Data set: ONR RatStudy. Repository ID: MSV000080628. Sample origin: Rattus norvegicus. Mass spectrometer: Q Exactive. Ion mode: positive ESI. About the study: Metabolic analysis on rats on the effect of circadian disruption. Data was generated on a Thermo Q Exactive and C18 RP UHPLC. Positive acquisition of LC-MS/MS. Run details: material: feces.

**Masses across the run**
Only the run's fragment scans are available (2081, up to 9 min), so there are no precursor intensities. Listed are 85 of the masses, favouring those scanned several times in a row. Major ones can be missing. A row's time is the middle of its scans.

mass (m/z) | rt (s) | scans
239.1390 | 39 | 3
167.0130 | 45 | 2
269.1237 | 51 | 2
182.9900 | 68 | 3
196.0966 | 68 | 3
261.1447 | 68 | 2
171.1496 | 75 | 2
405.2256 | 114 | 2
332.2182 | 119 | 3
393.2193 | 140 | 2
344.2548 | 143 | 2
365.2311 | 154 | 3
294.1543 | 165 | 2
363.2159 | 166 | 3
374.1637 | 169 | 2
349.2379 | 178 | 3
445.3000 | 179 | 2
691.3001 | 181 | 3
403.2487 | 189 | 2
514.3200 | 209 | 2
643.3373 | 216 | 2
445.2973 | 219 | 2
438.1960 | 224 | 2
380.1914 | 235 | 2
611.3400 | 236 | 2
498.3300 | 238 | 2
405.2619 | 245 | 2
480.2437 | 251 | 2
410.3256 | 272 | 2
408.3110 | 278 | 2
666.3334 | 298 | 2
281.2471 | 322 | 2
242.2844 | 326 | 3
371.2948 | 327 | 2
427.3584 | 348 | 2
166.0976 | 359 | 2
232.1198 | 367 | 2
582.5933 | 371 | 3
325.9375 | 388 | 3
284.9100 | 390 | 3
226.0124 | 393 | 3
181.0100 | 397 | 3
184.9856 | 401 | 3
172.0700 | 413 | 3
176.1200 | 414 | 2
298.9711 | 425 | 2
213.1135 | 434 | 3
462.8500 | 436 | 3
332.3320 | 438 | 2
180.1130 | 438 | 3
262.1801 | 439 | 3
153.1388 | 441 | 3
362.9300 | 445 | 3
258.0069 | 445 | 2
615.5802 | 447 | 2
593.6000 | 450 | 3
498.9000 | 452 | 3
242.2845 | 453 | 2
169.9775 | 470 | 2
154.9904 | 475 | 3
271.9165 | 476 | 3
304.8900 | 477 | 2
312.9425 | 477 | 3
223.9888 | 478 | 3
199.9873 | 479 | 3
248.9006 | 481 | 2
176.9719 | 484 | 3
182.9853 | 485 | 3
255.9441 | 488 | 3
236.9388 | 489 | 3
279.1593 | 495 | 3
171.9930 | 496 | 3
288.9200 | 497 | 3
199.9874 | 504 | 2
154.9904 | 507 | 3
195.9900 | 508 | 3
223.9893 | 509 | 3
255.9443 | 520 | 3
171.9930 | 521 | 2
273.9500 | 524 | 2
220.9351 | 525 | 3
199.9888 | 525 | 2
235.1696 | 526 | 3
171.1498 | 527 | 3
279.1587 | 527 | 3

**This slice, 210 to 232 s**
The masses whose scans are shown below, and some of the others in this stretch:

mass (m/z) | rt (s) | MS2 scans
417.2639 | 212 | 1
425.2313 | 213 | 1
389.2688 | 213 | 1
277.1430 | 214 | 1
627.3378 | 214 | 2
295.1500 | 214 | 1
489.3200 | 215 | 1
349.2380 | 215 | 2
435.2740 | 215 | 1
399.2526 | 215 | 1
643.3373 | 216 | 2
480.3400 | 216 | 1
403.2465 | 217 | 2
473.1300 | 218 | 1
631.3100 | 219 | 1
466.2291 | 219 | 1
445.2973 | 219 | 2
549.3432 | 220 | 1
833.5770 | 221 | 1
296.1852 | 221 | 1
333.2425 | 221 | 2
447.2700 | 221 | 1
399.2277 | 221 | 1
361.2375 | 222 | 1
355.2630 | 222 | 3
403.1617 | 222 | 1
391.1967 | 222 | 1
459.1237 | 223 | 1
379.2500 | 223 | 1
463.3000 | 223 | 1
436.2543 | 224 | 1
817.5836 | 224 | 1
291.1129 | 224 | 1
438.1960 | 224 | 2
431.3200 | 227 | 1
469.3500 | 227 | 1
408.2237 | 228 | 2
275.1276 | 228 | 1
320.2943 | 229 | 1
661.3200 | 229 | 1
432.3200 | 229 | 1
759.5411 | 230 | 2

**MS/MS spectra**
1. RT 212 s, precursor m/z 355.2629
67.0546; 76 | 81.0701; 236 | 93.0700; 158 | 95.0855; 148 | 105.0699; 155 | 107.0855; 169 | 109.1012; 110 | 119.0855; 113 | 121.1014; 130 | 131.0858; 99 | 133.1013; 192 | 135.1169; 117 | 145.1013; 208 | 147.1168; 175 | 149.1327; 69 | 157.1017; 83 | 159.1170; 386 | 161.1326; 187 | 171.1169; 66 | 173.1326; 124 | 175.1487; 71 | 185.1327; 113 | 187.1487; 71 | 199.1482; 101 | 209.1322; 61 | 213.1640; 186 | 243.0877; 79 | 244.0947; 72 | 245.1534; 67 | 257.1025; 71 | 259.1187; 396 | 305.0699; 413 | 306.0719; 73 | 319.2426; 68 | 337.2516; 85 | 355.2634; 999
Best ion formula, uncertain: C24H35O2+.
Fragment ions: 355.2634 C24H35O2+ (precursor); 337.2516 C24H33O+ loss of H2O; 319.2426 C24H31+ loss of 2 H2O; 245.1534 C16H21O2+; 213.1640 C16H21+; 209.1322 C16H17+; 199.1482 C15H19+; 187.1487 C14H19+; 185.1327 C14H17+; 175.1487 C13H19+; 173.1326 C13H17+; 171.1169 C13H15+; 161.1326 C12H17+; 159.1170 C12H15+; 157.1017 C12H13+; 149.1327 C11H17+; 147.1168 C11H15+; 145.1013 C11H13+; 135.1169 C10H15+; 133.1013 C10H13+; 131.0858 C10H11+; 121.1014 C9H13+; 119.0855 C9H11+; 109.1012 C8H13+; 107.0855 C8H11+; 105.0699 C8H9+; 95.0855 C7H11+; 93.0700 C7H9+; 81.0701 C6H9+; 67.0546 C5H7+

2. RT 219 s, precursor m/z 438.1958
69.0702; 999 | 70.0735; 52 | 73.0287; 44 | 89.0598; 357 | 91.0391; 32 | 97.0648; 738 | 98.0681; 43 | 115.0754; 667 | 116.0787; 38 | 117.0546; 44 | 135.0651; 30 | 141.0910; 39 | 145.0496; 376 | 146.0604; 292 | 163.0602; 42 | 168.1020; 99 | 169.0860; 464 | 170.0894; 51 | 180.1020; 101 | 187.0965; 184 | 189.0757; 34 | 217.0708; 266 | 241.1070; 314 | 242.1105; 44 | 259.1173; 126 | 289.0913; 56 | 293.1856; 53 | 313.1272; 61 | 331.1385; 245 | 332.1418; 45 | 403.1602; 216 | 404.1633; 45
Composition C18H32NO11+; not identified further. Likely class: Carboxylic acids and derivatives.
Fragment ions: 403.1602 C18H27O10+ loss of H2O + NH3; 331.1385 C15H23O8+; 313.1272 C15H21O7+; 289.0913 C12H17O8+; 259.1173 C12H19O6+; 241.1070 C12H17O5+; 217.0708 C9H13O6+; 187.0965 C9H15O4+; 180.1020 C10H14NO2+; 169.0860 C9H13O3+; 168.1020 C9H14NO2+; 163.0602 C6H11O5+; 145.0496 C6H9O4+; 117.0546 C5H9O3+; 115.0754 C6H11O2+; 97.0648 C6H9O+; 89.0598 C4H9O2+; 73.0287 C3H5O2+; 69.0702 C5H9+

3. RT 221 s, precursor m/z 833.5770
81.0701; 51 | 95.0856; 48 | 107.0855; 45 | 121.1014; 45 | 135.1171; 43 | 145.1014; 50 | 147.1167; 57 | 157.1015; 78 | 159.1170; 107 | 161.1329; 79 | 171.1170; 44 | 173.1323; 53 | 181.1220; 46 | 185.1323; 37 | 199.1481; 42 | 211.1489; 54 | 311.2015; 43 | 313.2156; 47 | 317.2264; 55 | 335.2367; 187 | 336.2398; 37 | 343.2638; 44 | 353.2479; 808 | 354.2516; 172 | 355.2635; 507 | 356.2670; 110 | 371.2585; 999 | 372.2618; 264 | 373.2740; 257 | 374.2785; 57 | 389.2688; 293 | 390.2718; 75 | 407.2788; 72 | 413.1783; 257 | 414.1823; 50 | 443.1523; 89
Low-mass fragments fit 173.1323 C13H17+, 161.1329 C12H17+, 159.1170 C12H15+, 157.1015 C12H13+, 147.1167 C11H15+, 81.0701 C6H9+.

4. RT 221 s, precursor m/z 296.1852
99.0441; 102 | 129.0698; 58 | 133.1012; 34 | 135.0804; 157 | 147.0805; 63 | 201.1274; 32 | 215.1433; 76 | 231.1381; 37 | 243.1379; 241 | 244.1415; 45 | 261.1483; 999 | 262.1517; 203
Best ion formula, uncertain: C16H26NO4+.
Fragment ions: 261.1483 C16H21O3+ loss of H2O + NH3; 243.1379 C16H19O2+ loss of 2 H2O + NH3; 215.1433 C15H19O+; 147.0805 C10H11O+; 135.0804 C9H11O+; 129.0698 C10H9+; 99.0441 C5H7O2+

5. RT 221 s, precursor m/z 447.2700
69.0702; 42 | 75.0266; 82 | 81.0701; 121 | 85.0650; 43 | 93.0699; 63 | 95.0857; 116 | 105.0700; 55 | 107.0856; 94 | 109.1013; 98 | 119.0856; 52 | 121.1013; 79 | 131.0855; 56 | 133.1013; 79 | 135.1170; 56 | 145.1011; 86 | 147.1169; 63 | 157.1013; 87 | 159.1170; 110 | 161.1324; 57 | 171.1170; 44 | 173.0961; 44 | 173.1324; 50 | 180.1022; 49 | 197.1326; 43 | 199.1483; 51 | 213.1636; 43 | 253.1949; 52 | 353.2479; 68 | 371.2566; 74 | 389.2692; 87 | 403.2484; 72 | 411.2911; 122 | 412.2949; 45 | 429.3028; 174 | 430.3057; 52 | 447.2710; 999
C24H40NaO6+; most likely C24H40O6 as [M+Na]+. No structure assigned. Likely class: Steroids and steroid derivatives.
Fragment ions: 447.2710 C24H40NaO6+ (precursor); 389.2692 C24H37O4+; 353.2479 C24H33O2+; 213.1636 C16H21+; 199.1483 C15H19+; 197.1326 C15H17+; 173.1324 C13H17+; 173.0961 C12H13O+; 171.1170 C13H15+; 161.1324 C12H17+; 159.1170 C12H15+; 157.1013 C12H13+; 147.1169 C11H15+; 145.1011 C11H13+; 135.1170 C10H15+; 133.1013 C10H13+; 131.0855 C10H11+; 121.1013 C9H13+; 119.0856 C9H11+; 109.1013 C8H13+; 107.0856 C8H11+; 105.0700 C8H9+; 95.0857 C7H11+; 93.0699 C7H9+; 85.0650 C5H9O+; 81.0701 C6H9+; 69.0702 C5H9+

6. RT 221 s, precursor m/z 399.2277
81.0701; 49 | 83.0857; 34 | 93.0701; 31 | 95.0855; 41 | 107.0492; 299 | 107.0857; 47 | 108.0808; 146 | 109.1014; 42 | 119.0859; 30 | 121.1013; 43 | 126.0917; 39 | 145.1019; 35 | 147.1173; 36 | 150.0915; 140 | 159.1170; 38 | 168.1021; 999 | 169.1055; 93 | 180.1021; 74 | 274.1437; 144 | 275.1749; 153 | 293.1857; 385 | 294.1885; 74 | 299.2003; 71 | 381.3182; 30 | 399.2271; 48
C23H31N2O4+; most likely C23H30N2O4 as [M+H]+. No structure assigned.
Fragment ions: 399.2271 C23H31N2O4+ (precursor); 299.2003 C20H27O2+; 293.1857 C16H25N2O3+; 275.1749 C16H23N2O2+; 274.1437 C16H20NO3+; 180.1021 C10H14NO2+; 168.1021 C9H14NO2+; 150.0915 C9H12NO+; 121.1013 C9H13+; 109.1014 C8H13+; 108.0808 C7H10N+; 107.0857 C8H11+; 107.0492 C7H7O+; 95.0855 C7H11+; 81.0701 C6H9+

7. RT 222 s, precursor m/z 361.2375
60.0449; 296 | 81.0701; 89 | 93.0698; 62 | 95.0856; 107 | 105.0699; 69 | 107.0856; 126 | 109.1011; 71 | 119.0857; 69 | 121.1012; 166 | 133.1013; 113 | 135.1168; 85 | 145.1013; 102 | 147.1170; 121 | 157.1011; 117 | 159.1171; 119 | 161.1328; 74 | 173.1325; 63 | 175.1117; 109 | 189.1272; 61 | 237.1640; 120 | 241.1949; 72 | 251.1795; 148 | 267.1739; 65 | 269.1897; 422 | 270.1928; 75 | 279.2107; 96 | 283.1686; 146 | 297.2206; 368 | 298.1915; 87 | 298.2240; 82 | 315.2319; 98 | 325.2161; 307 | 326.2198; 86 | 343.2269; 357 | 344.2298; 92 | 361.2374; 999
C22H33O4+; most likely C22H32O4 as [M+H]+. No structure assigned.
Structure candidates for C22H32O4 [M+H]+, most likely first: CC(C(=O)O)C1CCC2C3CCC4CC5CCC4(C)C3(O5)C(=O)CC12C: 0.09; CC(C(=O)O)C1CCC2C3CCC4CC(=O)CCC4(C)C3C(=O)CC12C: 0.04; CC(C(=O)O)C1CCC2C3CC(=O)C4CC(=O)CCC4(C)C3CCC12C (in silico): 0.03; none of these: 0.84
Fragment ions: 361.2374 C22H33O4+ (precursor); 343.2269 C22H31O3+ loss of H2O; 325.2161 C22H29O2+ loss of 2 H2O; 315.2319 C21H31O2+ loss of CH2O2; 298.1915 C20H26O2+•; 297.2206 C21H29O+ loss of CH2O2 + H2O; 283.1686 C19H23O2+; 279.2107 C21H27+; 269.1897 C19H25O+ loss of C3H8O3; 267.1739 C19H23O+; 251.1795 C19H23+; 241.1949 C18H25+; 189.1272 C13H17O+; 175.1117 C12H15O+; 173.1325 C13H17+; 161.1328 C12H17+; 159.1171 C12H15+; 157.1011 C12H13+; 147.1170 C11H15+; 145.1013 C11H13+; 135.1168 C10H15+; 133.1013 C10H13+; 121.1012 C9H13+; 119.0857 C9H11+; 109.1011 C8H13+; 107.0856 C8H11+; 105.0699 C8H9+; 95.0856 C7H11+; 93.0698 C7H9+; 81.0701 C6H9+

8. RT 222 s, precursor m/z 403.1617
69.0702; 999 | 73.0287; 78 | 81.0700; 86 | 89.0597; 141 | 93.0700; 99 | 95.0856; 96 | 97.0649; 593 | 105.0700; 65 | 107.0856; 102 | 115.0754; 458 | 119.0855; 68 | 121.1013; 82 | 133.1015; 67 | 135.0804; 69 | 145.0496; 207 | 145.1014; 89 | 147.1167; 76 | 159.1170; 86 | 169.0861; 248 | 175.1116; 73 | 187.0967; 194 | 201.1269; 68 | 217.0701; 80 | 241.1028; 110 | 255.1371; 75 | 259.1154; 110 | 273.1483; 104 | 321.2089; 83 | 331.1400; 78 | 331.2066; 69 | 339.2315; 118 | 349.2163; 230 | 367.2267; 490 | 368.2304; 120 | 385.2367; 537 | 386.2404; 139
Best ion formula, uncertain: C18H27O10+.
Fragment ions: 331.1400 C15H23O8+ loss of C3H4O2; 273.1483 C17H21O3+; 255.1371 C17H19O2+; 217.0701 C9H13O6+; 201.1269 C14H17O+; 187.0967 C9H15O4+; 175.1116 C12H15O+; 169.0861 C9H13O3+; 159.1170 C12H15+; 147.1167 C11H15+; 145.1014 C11H13+; 145.0496 C6H9O4+; 135.0804 C9H11O+; 133.1015 C10H13+; 121.1013 C9H13+; 119.0855 C9H11+; 115.0754 C6H11O2+; 107.0856 C8H11+; 105.0700 C8H9+; 97.0649 C6H9O+; 95.0856 C7H11+; 93.0700 C7H9+; 89.0597 C4H9O2+; 81.0700 C6H9+; 73.0287 C3H5O2+; 69.0702 C5H9+

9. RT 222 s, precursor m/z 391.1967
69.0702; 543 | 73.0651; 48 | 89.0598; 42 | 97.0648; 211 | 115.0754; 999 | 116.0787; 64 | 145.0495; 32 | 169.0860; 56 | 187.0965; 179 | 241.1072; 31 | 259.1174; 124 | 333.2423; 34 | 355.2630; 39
Composition C18H31O9+; not identified further. This ion alone may not settle the call.
Fragment ions: 259.1174 C12H19O6+; 187.0965 C9H15O4+; 169.0860 C9H13O3+; 115.0754 C6H11O2+; 97.0648 C6H9O+; 89.0598 C4H9O2+; 73.0651 C4H9O+; 69.0702 C5H9+

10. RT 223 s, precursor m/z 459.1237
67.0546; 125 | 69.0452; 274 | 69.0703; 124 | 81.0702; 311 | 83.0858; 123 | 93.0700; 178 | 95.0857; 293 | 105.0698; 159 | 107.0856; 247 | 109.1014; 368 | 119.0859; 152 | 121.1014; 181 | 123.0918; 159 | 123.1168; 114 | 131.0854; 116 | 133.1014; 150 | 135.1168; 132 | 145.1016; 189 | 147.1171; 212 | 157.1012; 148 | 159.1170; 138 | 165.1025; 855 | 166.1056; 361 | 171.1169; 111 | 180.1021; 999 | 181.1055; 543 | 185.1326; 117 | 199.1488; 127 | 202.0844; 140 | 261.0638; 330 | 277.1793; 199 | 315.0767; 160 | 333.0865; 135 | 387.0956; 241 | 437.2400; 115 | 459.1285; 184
Low-mass fragments fit 171.1169 C13H15+, 159.1170 C12H15+, 157.1012 C12H13+, 147.1171 C11H15+, 145.1016 C11H13+, 135.1168 C10H15+, 133.1014 C10H13+, 131.0854 C10H11+, 123.1168 C9H15+, 123.0918 C7H11N2+, 121.1014 C9H13+, 119.0859 C9H11+, 109.1014 C8H13+, 107.0856 C8H11+, 105.0698 C8H9+, 95.0857 C7H11+, 93.0700 C7H9+, 83.0858 C6H11+, 81.0702 C6H9+, 69.0703 C5H9+, 69.0452 C3H5N2+, 67.0546 C5H7+.

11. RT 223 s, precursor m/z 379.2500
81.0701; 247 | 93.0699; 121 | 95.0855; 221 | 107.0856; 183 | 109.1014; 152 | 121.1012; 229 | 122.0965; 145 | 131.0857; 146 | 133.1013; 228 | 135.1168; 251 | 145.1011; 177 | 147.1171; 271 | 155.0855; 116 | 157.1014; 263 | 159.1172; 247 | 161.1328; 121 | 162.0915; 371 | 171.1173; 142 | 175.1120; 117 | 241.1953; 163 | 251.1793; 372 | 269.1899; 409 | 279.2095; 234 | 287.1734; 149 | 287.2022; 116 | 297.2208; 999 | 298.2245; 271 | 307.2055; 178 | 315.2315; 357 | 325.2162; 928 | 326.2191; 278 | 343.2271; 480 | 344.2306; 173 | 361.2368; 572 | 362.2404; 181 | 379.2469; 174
C22H35O5+; most likely C22H34O5 as [M+H]+. No structure assigned. Likely class: Steroids and steroid derivatives.
Fragment ions: 379.2469 C22H35O5+ (precursor); 361.2368 C22H33O4+ loss of H2O; 343.2271 C22H31O3+ loss of 2 H2O; 325.2162 C22H29O2+ loss of 3 H2O; 315.2315 C21H31O2+ loss of CH2O2 + H2O; 307.2055 C22H27O+; 297.2208 C21H29O+; 287.2022 C19H27O2+ loss of C3H8O3; 279.2095 C21H27+; 269.1899 C19H25O+; 251.1793 C19H23+; 241.1953 C18H25+; 175.1120 C12H15O+; 171.1173 C13H15+; 161.1328 C12H17+; 159.1172 C12H15+; 157.1014 C12H13+; 155.0855 C12H11+; 147.1171 C11H15+; 145.1011 C11H13+; 135.1168 C10H15+; 133.1013 C10H13+; 131.0857 C10H11+; 121.1012 C9H13+; 109.1014 C8H13+; 107.0856 C8H11+; 95.0855 C7H11+; 93.0699 C7H9+; 81.0701 C6H9+

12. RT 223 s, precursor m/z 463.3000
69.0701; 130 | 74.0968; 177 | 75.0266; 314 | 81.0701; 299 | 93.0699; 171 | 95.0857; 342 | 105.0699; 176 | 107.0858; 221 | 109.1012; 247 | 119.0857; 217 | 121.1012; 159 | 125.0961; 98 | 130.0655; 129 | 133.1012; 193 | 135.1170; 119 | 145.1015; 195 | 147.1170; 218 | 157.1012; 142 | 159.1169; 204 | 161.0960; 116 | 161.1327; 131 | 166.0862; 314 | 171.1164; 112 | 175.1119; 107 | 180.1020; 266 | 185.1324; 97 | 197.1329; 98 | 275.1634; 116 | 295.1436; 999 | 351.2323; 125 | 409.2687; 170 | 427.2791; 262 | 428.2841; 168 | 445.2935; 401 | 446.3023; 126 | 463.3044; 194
Precursor loses 2 H2O to 427.2791, 3 H2O to 409.2687. Low-mass fragments fit 171.1164 C13H15+, 161.1327 C12H17+, 159.1169 C12H15+, 157.1012 C12H13+, 147.1170 C11H15+, 145.1015 C11H13+, 135.1170 C10H15+, 133.1012 C10H13+, 130.0655 C9H8N+, 121.1012 C9H13+, 119.0857 C9H11+, 109.1012 C8H13+, 107.0858 C8H11+, 105.0699 C8H9+, 95.0857 C7H11+, 93.0699 C7H9+, 81.0701 C6H9+, 74.0968 C4H12N+, 69.0701 C5H9+.

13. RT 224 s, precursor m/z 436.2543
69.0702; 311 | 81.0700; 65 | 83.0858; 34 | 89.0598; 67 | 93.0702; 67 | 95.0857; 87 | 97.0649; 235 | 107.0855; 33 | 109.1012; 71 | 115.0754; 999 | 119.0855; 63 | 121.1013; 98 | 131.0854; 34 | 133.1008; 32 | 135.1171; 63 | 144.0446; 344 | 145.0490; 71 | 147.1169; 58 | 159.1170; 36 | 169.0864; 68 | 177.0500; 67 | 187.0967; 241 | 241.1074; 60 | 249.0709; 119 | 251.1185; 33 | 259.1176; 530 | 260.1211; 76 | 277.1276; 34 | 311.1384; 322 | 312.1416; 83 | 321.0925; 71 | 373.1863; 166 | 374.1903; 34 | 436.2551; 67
Composition C20H38NO9+; not identified further. Likely class: Glycerolipids. A better scan would help confirm this.
Fragment ions: 436.2551 C20H38NO9+ (precursor); 373.1863 C18H29O8+; 259.1176 C12H19O6+; 187.0967 C9H15O4+; 169.0864 C9H13O3+; 147.1169 C11H15+; 135.1171 C10H15+; 121.1013 C9H13+; 119.0855 C9H11+; 115.0754 C6H11O2+; 109.1012 C8H13+; 97.0649 C6H9O+; 95.0857 C7H11+; 93.0702 C7H9+; 89.0598 C4H9O2+; 81.0700 C6H9+; 69.0702 C5H9+

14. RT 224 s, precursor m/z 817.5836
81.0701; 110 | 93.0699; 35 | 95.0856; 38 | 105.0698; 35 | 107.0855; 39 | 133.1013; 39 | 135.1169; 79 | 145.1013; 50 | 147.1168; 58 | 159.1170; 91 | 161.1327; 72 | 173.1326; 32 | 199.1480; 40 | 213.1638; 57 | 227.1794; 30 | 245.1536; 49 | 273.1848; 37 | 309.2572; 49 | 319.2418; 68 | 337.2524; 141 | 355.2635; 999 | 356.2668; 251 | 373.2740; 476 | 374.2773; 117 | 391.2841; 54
Composition C48H81O10+; not identified further. Likely class: Steroids and steroid derivatives.
Fragment ions: 391.2841 C24H39O4+; 373.2740 C24H37O3+; 355.2635 C24H35O2+; 337.2524 C24H33O+; 319.2418 C24H31+; 309.2572 C23H33+; 245.1536 C16H21O2+; 213.1638 C16H21+; 161.1327 C12H17+; 159.1170 C12H15+; 147.1168 C11H15+; 145.1013 C11H13+; 135.1169 C10H15+; 81.0701 C6H9+

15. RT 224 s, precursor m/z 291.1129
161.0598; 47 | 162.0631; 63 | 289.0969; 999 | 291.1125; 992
Best formula C18H14N2O2 as [M+H]+; not identified further.
Fragment ions: 291.1125 C18H15N2O2+ (precursor); 161.0598 C10H9O2+

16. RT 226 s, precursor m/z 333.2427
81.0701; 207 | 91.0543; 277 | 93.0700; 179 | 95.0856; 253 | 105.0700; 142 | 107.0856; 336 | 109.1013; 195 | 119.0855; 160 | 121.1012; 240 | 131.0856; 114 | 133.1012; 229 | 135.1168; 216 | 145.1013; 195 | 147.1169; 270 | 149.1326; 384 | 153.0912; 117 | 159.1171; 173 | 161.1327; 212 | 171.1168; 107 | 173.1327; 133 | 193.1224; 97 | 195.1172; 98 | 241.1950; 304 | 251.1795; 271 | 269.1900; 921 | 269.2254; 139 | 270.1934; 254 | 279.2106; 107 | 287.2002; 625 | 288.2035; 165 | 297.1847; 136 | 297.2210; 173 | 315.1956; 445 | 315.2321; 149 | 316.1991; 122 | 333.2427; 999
C21H33O3+; most likely C21H32O3 as [M+H]+. No structure assigned. Likely class: Steroids and steroid derivatives.
Structure candidates, most likely first: Alfaxalone, CC(=O)C1CCC2C3CCC4CC(O)CCC4(C)C3C(=O)CC12C as [M+H]+: 0.27; CC(=O)C1=CC(O)C2C3CCC4CC(O)CCC4(C)C3CCC12C as [M+H]+: 0.10; CC12CCC3C(CCC4CC(O)CCC43C)C1CC=C2C(=O)CO as [M+H]+ (in silico): 0.06; Tetrahydrodeoxycortisol, CC12CCC(O)CC1CCC1C2CCC2(C)C1CCC2(O)C(=O)CO as [M+H-H2O]+: 0.06; none of these: 0.51
Fragment ions: 333.2427 C21H33O3+ (precursor); 315.2321 C21H31O2+ loss of H2O; 297.2210 C21H29O+ loss of 2 H2O; 287.2002 C19H27O2+ loss of C2H6O; 279.2106 C21H27+ loss of 3 H2O; 269.2254 C20H29+ loss of CH2O2 + H2O; 269.1900 C19H25O+; 251.1795 C19H23+; 241.1950 C18H25+ loss of C3H8O3; 193.1224 C12H17O2+; 173.1327 C13H17+; 171.1168 C13H15+; 161.1327 C12H17+; 159.1171 C12H15+; 153.0912 C9H13O2+; 149.1326 C11H17+; 147.1169 C11H15+; 145.1013 C11H13+; 135.1168 C10H15+; 133.1012 C10H13+; 131.0856 C10H11+; 121.1012 C9H13+; 119.0855 C9H11+; 109.1013 C8H13+; 107.0856 C8H11+; 105.0700 C8H9+; 95.0856 C7H11+; 93.0700 C7H9+; 91.0543 C7H7+; 81.0701 C6H9+

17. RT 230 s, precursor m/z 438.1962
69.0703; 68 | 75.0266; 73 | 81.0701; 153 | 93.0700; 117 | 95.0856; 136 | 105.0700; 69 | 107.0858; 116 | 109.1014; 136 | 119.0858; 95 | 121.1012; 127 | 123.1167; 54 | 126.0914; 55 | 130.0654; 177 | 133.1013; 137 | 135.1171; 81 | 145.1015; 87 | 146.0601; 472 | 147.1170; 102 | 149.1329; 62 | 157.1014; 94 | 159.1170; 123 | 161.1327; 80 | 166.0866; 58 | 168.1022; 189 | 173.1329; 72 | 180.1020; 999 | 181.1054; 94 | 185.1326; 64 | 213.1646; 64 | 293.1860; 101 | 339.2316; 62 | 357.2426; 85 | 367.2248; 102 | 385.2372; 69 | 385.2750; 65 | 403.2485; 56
Composition C18H32NO11+; not identified further. Likely class: Carboxylic acids and derivatives. A better scan would help confirm this.
Fragment ions: 213.1646 C16H21+; 185.1326 C14H17+; 180.1020 C10H14NO2+; 173.1329 C13H17+; 168.1022 C9H14NO2+; 166.0866 C9H12NO2+; 161.1327 C12H17+; 159.1170 C12H15+; 157.1014 C12H13+; 149.1329 C11H17+; 147.1170 C11H15+; 145.1015 C11H13+; 135.1171 C10H15+; 133.1013 C10H13+; 123.1167 C9H15+; 121.1012 C9H13+; 119.0858 C9H11+; 109.1014 C8H13+; 107.0858 C8H11+; 105.0700 C8H9+; 95.0856 C7H11+; 93.0700 C7H9+; 81.0701 C6H9+; 69.0703 C5H9+

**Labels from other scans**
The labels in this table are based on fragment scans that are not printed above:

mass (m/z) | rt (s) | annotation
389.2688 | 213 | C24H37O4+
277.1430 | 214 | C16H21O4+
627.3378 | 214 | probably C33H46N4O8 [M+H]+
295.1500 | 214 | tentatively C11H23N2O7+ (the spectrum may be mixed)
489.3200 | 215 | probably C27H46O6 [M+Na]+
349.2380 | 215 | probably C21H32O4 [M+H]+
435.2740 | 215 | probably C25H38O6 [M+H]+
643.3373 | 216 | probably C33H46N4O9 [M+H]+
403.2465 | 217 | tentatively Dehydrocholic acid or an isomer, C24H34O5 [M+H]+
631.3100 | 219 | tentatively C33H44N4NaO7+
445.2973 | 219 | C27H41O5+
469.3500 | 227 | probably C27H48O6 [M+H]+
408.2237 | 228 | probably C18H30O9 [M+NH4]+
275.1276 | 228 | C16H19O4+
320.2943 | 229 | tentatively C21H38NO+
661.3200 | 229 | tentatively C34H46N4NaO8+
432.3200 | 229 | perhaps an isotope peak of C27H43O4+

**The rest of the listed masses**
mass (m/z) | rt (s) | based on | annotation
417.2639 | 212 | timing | probably [M+H-H2O]+ of the molecule that gives 435.2740 (C25H38O6)
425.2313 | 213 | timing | probably [M+Na]+ of the molecule that gives 403.2465 (tentatively Dehydrocholic acid or an isomer)
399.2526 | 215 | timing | probably [M+H-2H2O]+ of the molecule that gives 435.2740 (C25H38O6)
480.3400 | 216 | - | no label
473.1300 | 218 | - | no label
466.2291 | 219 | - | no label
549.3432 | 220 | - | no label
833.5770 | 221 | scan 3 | no label
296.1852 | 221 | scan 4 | tentatively C16H26NO4+
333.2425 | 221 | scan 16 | probably C21H32O3 [M+H]+
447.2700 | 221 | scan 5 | probably C24H40O6 [M+Na]+
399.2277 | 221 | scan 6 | probably C23H30N2O4 [M+H]+
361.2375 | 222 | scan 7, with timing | probably [M+H-H2O]+ of the molecule that gives 379.2500 (C22H34O5)
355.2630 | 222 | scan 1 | tentatively C24H35O2+
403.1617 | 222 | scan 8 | tentatively C18H27O10+
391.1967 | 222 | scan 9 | probably C18H31O9+
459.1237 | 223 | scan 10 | no label
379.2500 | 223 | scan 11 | probably C22H34O5 [M+H]+
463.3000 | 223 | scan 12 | no label
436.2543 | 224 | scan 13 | probably C20H38NO9+
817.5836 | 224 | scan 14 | C48H81O10+
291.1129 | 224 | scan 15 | probably C18H14N2O2 [M+H]+
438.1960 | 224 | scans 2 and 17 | C18H32NO11+
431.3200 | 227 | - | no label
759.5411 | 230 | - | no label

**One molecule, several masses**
- At 215 s, 3 masses probably come from one molecule, C25H38O6: 435.2740 [M+H]+, 417.2639 [M+H-H2O]+ and 399.2526 [M+H-2H2O]+.
- At 217 s, 2 masses probably come from one molecule, tentatively Dehydrocholic acid or an isomer (C24H34O5): 403.2465 [M+H]+ and 425.2313 [M+Na]+.
- At 223 s, 2 masses probably come from one molecule, C22H34O5: 379.2500 [M+H]+ and 361.2375 [M+H-H2O]+.